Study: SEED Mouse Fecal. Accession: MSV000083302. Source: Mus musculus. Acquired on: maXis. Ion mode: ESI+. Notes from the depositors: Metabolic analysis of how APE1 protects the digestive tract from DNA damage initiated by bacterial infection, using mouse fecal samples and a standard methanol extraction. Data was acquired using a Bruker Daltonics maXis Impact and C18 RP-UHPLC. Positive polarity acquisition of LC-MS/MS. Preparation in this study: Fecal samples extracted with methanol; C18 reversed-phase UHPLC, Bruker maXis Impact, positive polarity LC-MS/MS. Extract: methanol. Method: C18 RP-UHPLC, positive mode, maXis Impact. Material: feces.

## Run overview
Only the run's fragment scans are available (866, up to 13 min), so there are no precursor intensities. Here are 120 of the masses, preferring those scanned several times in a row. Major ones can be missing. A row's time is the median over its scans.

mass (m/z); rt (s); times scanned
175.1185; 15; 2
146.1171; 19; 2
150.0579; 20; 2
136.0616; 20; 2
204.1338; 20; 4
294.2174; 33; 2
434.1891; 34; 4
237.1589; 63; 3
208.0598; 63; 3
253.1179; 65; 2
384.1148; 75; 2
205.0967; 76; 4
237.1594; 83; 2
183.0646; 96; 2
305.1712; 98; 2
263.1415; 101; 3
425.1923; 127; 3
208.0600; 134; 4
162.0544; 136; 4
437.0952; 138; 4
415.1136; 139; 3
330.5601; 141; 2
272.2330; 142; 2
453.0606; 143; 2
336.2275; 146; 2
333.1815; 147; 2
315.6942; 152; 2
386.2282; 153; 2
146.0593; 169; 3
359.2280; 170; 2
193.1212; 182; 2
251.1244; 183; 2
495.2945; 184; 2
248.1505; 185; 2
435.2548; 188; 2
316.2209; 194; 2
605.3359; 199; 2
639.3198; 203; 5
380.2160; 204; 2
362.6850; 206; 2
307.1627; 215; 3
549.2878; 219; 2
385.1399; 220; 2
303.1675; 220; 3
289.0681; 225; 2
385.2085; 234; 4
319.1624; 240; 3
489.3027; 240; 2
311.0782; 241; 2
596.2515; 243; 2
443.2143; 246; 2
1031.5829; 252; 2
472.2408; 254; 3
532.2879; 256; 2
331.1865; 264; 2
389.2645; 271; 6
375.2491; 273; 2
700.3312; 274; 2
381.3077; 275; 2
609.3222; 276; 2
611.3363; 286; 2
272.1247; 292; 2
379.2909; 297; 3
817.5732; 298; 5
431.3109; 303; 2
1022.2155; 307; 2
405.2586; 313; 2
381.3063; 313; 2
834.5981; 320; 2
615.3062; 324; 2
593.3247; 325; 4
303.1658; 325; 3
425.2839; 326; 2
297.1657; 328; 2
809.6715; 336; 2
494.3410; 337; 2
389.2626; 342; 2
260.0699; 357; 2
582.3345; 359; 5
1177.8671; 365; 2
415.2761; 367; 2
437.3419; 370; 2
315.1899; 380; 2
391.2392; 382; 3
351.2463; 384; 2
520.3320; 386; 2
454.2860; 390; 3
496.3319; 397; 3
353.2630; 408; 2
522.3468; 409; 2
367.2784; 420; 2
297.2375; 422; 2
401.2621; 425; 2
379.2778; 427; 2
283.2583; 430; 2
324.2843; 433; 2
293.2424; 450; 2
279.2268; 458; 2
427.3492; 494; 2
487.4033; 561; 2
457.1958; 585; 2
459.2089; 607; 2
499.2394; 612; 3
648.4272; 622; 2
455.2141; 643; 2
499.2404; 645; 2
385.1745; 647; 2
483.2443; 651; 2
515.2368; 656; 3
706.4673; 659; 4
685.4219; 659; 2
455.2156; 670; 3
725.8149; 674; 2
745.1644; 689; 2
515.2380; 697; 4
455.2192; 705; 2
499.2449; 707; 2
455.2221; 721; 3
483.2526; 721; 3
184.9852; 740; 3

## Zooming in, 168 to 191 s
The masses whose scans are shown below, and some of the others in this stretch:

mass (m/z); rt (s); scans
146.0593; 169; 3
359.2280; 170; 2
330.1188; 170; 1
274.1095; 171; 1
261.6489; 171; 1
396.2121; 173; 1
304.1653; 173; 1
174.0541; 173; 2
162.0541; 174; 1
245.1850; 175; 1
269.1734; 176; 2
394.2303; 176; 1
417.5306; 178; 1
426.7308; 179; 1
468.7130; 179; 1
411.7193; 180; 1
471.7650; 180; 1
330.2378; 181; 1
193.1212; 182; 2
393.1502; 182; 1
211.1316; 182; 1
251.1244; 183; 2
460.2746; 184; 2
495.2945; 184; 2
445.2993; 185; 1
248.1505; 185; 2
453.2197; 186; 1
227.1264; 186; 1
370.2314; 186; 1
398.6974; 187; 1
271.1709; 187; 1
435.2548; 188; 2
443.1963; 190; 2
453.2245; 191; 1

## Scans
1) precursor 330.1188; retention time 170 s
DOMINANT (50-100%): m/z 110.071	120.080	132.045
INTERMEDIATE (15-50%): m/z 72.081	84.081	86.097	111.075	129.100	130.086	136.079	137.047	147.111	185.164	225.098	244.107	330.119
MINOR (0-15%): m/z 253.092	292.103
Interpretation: Ion formula probably C15H16N5O4+. This scan alone may not settle the call.
Fragment ions: m/z 72.081 C4H10N+; m/z 84.081 C5H10N+; m/z 110.071 C5H8N3+; m/z 120.080 C8H10N+; m/z 132.045 C8H6NO+; m/z 225.098 C9H13N4O3+; m/z 244.107 C13H14N3O2+ loss of C2H2N2O2; m/z 253.092 C10H13N4O4+ loss of C5H3N; m/z 292.103 C12H14N5O4+ loss of C3H2; m/z 330.119 C15H16N5O4+ precursor

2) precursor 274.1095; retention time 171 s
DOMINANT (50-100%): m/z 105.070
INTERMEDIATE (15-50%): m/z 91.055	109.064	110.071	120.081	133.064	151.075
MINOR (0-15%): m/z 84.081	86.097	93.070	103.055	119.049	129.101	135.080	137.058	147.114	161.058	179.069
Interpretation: Candidate ion formulas, none certain: C12H20NO4S+, score 0.83. The first would be C12H19NO4S as [M+H]+. If C12H20NO4S+: assigned ions: 179.069 C10H11O3+, 161.058 C10H9O2+, 151.075 C9H11O2+, 137.058 C8H9O2+, 135.080 C9H11O+, 133.064 C9H9O+, 120.081 C8H10N+, 119.049 C8H7O+, 109.064 C7H9O+, 105.070 C8H9+, 103.055 C8H7+, 93.070 C7H9+, 91.055 C7H7+, 86.097 C5H12N+, 84.081 C5H10N+.

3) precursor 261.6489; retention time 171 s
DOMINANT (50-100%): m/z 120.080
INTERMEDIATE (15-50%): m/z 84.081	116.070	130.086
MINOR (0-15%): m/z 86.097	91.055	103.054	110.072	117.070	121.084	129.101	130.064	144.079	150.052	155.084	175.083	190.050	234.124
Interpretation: No annotation.

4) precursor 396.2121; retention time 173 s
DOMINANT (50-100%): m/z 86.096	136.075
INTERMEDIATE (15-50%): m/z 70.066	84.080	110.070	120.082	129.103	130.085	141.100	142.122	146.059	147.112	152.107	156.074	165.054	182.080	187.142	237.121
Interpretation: Ion formula probably C17H31N3NaO6+. Another ion of the same compound would help confirm this.
Fragment ions: m/z 70.066 C4H8N+; m/z 84.080 C5H10N+; m/z 86.096 C5H12N+; m/z 120.082 C8H10N+; m/z 129.103 C6H13N2O+; m/z 130.085 C6H12NO2+; m/z 136.075 C8H10NO+; m/z 141.100 C5H14N2NaO+; m/z 142.122 C8H16NO+; m/z 146.059 C9H8NO+; m/z 152.107 C9H14NO+; m/z 165.054 C9H9O3+; m/z 182.080 C9H12NO3+; m/z 187.142 C9H19N2O2+

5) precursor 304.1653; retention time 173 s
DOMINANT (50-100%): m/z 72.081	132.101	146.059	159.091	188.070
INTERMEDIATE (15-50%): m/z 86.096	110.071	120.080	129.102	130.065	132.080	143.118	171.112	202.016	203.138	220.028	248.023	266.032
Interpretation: Likely Val-trp, CC(C)C(N)C(=O)NC(Cc1c[nH]c2ccccc12)C(=O)O or a close isomer (C16H21N3O3, [M+H]+). Likely class: Carboxylic acids and derivatives. This scan alone may not settle the call.
Fragment ions: m/z 72.081 C4H10N+; m/z 86.096 C5H12N+; m/z 110.071 C5H8N3+; m/z 120.080 C8H10N+; m/z 129.102 C6H13N2O+; m/z 130.065 C9H8N+; m/z 132.080 C9H10N+; m/z 132.101 C6H14NO2+; m/z 143.118 C7H15N2O+; m/z 146.059 C9H8NO+; m/z 159.091 C10H11N2+; m/z 171.112 C8H15N2O2+; m/z 188.070 C11H10NO2+

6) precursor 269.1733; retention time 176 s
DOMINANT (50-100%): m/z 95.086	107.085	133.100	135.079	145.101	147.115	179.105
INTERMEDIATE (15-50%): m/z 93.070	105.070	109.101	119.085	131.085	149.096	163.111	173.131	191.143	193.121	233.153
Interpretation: Precursor loses 2 H2O to 233.153. Low-mass fragments fit 93.070 C7H9+.

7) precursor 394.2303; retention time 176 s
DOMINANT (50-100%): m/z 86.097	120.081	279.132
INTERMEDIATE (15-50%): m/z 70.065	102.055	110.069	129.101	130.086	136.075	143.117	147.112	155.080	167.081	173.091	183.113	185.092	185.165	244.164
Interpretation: Ion formula probably C20H32N3O5+.
Fragment ions: m/z 70.065 C4H8N+; m/z 86.097 C5H12N+; m/z 102.055 C4H8NO2+; m/z 110.069 C5H8N3+; m/z 120.081 C8H10N+; m/z 129.101 C6H13N2O+; m/z 130.086 C6H12NO2+; m/z 136.075 C8H10NO+; m/z 143.117 C7H15N2O+; m/z 147.112 C6H15N2O2+; m/z 155.080 C7H11N2O2+; m/z 167.081 C8H11N2O2+; m/z 173.091 C7H13N2O3+; m/z 183.113 C9H15N2O2+; m/z 185.092 C8H13N2O3+; m/z 185.165 C10H21N2O+; m/z 244.164 C11H22N3O3+; m/z 279.132 C14H19N2O4+

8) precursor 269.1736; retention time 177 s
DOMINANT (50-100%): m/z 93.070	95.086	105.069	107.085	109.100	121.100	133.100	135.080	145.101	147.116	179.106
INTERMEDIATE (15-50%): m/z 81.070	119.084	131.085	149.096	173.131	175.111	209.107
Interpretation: Low-mass fragments fit 95.086 C7H11+.

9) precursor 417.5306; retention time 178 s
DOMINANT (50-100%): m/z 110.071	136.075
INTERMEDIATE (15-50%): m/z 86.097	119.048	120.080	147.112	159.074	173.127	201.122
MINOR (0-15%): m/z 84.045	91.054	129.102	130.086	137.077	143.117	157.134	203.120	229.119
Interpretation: Low-mass fragments fit 86.097 C5H12N+, 84.045 C4H6NO+.

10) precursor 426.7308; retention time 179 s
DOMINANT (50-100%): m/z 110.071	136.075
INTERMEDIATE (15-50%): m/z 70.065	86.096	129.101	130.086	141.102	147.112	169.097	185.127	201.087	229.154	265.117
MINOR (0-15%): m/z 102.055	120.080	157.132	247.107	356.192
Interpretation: Low-mass fragments fit 102.055 C4H8NO2+, 86.096 C5H12N+, 70.065 C4H8N+.

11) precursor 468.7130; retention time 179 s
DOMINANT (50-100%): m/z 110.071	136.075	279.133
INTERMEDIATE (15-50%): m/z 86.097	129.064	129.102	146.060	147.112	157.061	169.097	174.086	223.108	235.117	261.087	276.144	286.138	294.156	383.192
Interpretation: Low-mass fragments fit 86.097 C5H12N+.

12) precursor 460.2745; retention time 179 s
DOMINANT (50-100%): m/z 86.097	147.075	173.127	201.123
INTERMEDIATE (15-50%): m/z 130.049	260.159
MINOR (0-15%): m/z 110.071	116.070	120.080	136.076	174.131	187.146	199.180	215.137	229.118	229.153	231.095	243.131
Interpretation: C20H38N5O7+; most likely C20H37N5O7 as [M+H]+. No structure assigned.
Fragment ions: m/z 86.097 C5H12N+; m/z 110.071 C5H8N3+; m/z 116.070 C5H10NO2+; m/z 120.080 C8H10N+; m/z 130.049 C5H8NO3+; m/z 136.076 C8H10NO+; m/z 147.075 C5H11N2O3+; m/z 173.127 C8H17N2O2+; m/z 187.146 C14H19+; m/z 199.180 C11H23N2O+; m/z 201.123 C9H17N2O3+; m/z 215.137 C10H19N2O3+; m/z 229.118 C10H17N2O4+; m/z 229.153 C11H21N2O3+; m/z 231.095 C9H15N2O5+; m/z 260.159 C11H22N3O4+

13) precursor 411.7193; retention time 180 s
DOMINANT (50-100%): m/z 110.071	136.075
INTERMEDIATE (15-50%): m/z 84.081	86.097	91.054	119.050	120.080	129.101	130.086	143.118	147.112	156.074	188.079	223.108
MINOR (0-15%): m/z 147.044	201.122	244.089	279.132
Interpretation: Low-mass fragments fit 86.097 C5H12N+, 84.081 C5H10N+.

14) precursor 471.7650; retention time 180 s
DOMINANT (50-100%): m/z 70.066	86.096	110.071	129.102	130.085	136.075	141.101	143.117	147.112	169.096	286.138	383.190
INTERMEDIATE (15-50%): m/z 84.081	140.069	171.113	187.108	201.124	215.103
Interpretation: Low-mass fragments fit 86.096 C5H12N+, 84.081 C5H10N+, 70.066 C4H8N+.

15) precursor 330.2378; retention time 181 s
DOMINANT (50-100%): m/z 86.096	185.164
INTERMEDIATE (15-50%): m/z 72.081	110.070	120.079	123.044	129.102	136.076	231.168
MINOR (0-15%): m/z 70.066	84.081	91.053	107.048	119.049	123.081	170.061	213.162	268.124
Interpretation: C16H32N3O4+; most likely C16H31N3O4 as [M+H]+. No structure assigned.
Fragment ions: m/z 70.066 C4H8N+; m/z 72.081 C4H10N+; m/z 84.081 C5H10N+; m/z 86.096 C5H12N+; m/z 91.053 C7H7+; m/z 107.048 C7H7O+; m/z 110.070 C5H8N3+; m/z 119.049 C8H7O+; m/z 120.079 C8H10N+; m/z 123.044 C7H7O2+; m/z 123.081 C8H11O+; m/z 129.102 C6H13N2O+; m/z 136.076 C8H10NO+; m/z 170.061 C11H8NO+; m/z 185.164 C10H21N2O+; m/z 231.168 C11H23N2O3+ loss of C5H9NO
Ranked candidates for C16H31N3O4 [M+H]+: 11% Leu-Val-Val, CC(C)CC(N)C(=O)NC(C(=O)NC(C(=O)O)C(C)C)C(C)C; 5% Ile-Val-Val, CCC(C)C(N)C(=O)NC(C(=O)NC(C(=O)O)C(C)C)C(C)C; 5% Val-Ile-Val, CCC(C)C(NC(=O)C(N)C(C)C)C(=O)NC(C(=O)O)C(C)C; 3% Val-Leu-Val, CC(C)CC(NC(=O)C(N)C(C)C)C(=O)NC(C(=O)O)C(C)C; 76% not listed

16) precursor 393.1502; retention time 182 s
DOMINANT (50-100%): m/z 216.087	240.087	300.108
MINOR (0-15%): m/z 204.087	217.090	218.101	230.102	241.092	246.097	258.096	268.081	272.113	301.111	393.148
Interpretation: [M+H]+ of C16H20N6O6; best candidate, uncertain: COC(=O)NC(C(=O)OC)C(O)Cc1c(C)nc2n(C)c3nc[nH]c3c(=O)n12. Likely class: Carboxylic acids and derivatives.
Fragment ions: m/z 300.108 C14H14N5O3+ loss of C2H7NO3; m/z 393.148 C16H21N6O6+ precursor
Ranked candidates for C16H20N6O6 [M+H]+: 66% COC(=O)NC(C(=O)OC)C(O)Cc1c(C)nc2n(C)c3nc[nH]c3c(=O)n12; 3% COC(=O)NC(CC(O)c1c(C)nc2n(C)c3nc[nH]c3c(=O)n12)C(=O)OC (in silico); 31% not listed

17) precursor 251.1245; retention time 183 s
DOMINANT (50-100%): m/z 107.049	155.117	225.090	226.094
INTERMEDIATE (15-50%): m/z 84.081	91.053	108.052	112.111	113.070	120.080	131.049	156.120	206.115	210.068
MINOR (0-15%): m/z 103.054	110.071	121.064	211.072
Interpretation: Low-mass fragments fit 112.111 C7H14N+, 84.081 C5H10N+.

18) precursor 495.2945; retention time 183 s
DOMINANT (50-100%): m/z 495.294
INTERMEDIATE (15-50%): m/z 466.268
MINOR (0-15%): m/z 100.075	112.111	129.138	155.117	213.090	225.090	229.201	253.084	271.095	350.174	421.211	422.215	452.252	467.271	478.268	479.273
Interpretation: C28H39N4O4+; most likely C28H38N4O4 as [M+H]+. No structure assigned. Likely class: Macrolactams.
Fragment ions: m/z 100.075 C5H10NO+; m/z 112.111 C7H14N+; m/z 129.138 C7H17N2+; m/z 155.117 C8H15N2O+; m/z 213.090 C14H13O2+; m/z 225.090 C15H13O2+; m/z 229.201 C11H25N4O+; m/z 253.084 C16H13O3+; m/z 350.174 C22H24NO3+; m/z 421.211 C25H29N2O4+ loss of C3H10N2; m/z 452.252 C26H34N3O4+ loss of C2H5N; m/z 466.268 C27H36N3O4+ loss of CH3N; m/z 478.268 C28H36N3O4+ loss of NH3; m/z 495.294 C28H39N4O4+ precursor
Ranked candidates for C28H38N4O4 [M+H]+: 17% O=C1CC2NCCCNCCCCN(CCCN1)C(=O)CCc1ccc(O)c(c1)Oc1ccc2cc1 (in silico); 83% not listed

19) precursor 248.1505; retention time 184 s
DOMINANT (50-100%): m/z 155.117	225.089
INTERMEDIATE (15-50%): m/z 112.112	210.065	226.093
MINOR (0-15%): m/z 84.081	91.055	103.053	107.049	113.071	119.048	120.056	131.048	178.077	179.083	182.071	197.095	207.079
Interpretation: Low-mass fragments fit 112.112 C7H14N+, 84.081 C5H10N+.

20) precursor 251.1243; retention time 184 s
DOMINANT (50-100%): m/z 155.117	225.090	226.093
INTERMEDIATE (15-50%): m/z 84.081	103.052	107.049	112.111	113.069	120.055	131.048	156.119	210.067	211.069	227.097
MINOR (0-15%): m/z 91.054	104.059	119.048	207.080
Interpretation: Low-mass fragments fit 112.111 C7H14N+, 84.081 C5H10N+.

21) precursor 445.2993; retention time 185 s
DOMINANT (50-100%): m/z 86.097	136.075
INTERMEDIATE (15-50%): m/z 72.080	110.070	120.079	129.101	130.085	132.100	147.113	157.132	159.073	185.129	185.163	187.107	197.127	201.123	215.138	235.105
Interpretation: Low-mass fragments fit 86.097 C5H12N+, 72.080 C4H10N+.

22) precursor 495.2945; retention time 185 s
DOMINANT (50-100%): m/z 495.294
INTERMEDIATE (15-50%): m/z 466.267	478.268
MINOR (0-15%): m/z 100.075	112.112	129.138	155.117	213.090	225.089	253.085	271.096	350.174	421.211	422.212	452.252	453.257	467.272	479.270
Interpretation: C28H39N4O4+; most likely C28H38N4O4 as [M+H]+. No structure assigned. Likely class: Macrolactams.
Fragment ions: m/z 100.075 C5H10NO+; m/z 112.112 C7H14N+; m/z 129.138 C7H17N2+; m/z 155.117 C8H15N2O+; m/z 213.090 C14H13O2+; m/z 225.089 C15H13O2+; m/z 253.085 C16H13O3+; m/z 350.174 C22H24NO3+; m/z 421.211 C25H29N2O4+ loss of C3H10N2; m/z 452.252 C26H34N3O4+ loss of C2H5N; m/z 466.267 C27H36N3O4+ loss of CH3N; m/z 478.268 C28H36N3O4+ loss of NH3; m/z 495.294 C28H39N4O4+ precursor
Ranked candidates for C28H38N4O4 [M+H]+: 17% O=C1CC2NCCCNCCCCN(CCCN1)C(=O)CCc1ccc(O)c(c1)Oc1ccc2cc1 (in silico); 83% not listed

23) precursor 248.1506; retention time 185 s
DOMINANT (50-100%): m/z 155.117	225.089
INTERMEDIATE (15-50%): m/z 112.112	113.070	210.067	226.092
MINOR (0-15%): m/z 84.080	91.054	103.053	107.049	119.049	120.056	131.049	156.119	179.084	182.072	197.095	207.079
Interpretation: Low-mass fragments fit 112.112 C7H14N+, 84.080 C5H10N+.

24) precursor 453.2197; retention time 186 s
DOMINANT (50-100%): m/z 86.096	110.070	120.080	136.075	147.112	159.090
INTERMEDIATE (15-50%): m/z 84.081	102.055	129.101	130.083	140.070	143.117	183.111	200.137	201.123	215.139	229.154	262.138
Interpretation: Low-mass fragments fit 102.055 C4H8NO2+, 86.096 C5H12N+, 84.081 C5H10N+.

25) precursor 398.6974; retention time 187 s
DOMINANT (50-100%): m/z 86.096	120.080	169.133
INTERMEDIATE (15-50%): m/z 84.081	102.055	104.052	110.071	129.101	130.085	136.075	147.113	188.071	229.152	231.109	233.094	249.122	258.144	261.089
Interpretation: Low-mass fragments fit 102.055 C4H8NO2+, 86.096 C5H12N+, 84.081 C5H10N+.

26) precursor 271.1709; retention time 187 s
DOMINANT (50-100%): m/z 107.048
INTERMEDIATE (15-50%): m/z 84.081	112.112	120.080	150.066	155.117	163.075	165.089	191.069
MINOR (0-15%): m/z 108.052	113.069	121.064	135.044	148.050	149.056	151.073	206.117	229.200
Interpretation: Low-mass fragments fit 112.112 C7H14N+, 84.081 C5H10N+.

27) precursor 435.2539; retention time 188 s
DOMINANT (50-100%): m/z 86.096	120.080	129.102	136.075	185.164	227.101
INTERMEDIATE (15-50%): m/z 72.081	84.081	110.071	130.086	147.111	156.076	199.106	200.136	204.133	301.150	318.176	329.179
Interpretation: Low-mass fragments fit 86.096 C5H12N+, 84.081 C5H10N+, 72.081 C4H10N+.

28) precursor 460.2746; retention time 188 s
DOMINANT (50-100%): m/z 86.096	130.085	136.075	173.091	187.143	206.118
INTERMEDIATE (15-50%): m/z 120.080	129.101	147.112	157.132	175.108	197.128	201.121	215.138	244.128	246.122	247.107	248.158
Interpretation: C20H38N5O7+; most likely C20H37N5O7 as [M+H]+. No structure assigned. This scan alone may not settle the call.
Fragment ions: m/z 86.096 C5H12N+; m/z 120.080 C8H10N+; m/z 129.101 C6H13N2O+; m/z 130.085 C6H12NO2+; m/z 136.075 C8H10NO+; m/z 147.112 C6H15N2O2+; m/z 157.132 C8H17N2O+; m/z 173.091 C7H13N2O3+; m/z 175.108 C7H15N2O3+; m/z 187.143 C9H19N2O2+; m/z 197.128 C10H17N2O2+; m/z 201.121 C9H17N2O3+; m/z 206.118 C12H16NO2+; m/z 215.138 C10H19N2O3+; m/z 244.128 C10H18N3O4+; m/z 246.122 C13H16N3O2+; m/z 247.107 C13H15N2O3+; m/z 248.158 C10H22N3O4+

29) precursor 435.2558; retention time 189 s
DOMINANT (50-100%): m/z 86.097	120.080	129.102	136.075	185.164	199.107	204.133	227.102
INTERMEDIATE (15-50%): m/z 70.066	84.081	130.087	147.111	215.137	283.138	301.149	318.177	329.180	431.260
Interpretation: Low-mass fragments fit 86.097 C5H12N+, 84.081 C5H10N+, 70.066 C4H8N+.

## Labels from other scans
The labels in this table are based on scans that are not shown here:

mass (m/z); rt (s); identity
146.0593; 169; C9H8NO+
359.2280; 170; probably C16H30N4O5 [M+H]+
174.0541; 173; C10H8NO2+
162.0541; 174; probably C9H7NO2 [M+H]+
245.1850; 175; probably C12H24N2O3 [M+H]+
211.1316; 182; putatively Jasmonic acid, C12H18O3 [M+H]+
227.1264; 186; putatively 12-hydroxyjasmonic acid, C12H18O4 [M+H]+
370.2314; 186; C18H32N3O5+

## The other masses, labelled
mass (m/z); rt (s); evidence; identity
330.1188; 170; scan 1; tentatively C15H16N5O4+
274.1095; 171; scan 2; unknown
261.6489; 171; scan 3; unknown
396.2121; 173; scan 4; tentatively C17H31N3NaO6+
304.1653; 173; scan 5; likely Val-trp or an isomer, C16H21N3O3 [M+H]+
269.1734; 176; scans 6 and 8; unknown
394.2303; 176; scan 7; tentatively C20H32N3O5+
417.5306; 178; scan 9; unknown
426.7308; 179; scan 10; unknown
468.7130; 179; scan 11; unknown
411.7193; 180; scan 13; unknown
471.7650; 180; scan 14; unknown
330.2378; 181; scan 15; probably C16H31N3O4 [M+H]+
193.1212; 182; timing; probably [M+H-H2O]+ of the molecule that gives 211.1316 (putatively Jasmonic acid)
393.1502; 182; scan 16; tentatively COC(=O)NC(C(=O)OC)C(O)Cc1c(C)nc2n(C)c3nc[nH]c3c(=O)n12, C16H20N6O6 [M+H]+
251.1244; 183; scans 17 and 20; unknown
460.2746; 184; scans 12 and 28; probably C20H37N5O7 [M+H]+
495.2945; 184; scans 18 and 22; probably C28H38N4O4 [M+H]+
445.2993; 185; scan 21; unknown
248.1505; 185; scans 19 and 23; unknown
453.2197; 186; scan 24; unknown
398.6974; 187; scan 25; unknown
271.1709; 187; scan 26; unknown
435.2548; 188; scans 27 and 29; unknown
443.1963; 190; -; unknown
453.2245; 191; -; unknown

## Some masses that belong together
- At 182 s, 2 masses probably come from one molecule, putatively Jasmonic acid (C12H18O3): 211.1316 [M+H]+ and 193.1212 [M+H-H2O]+.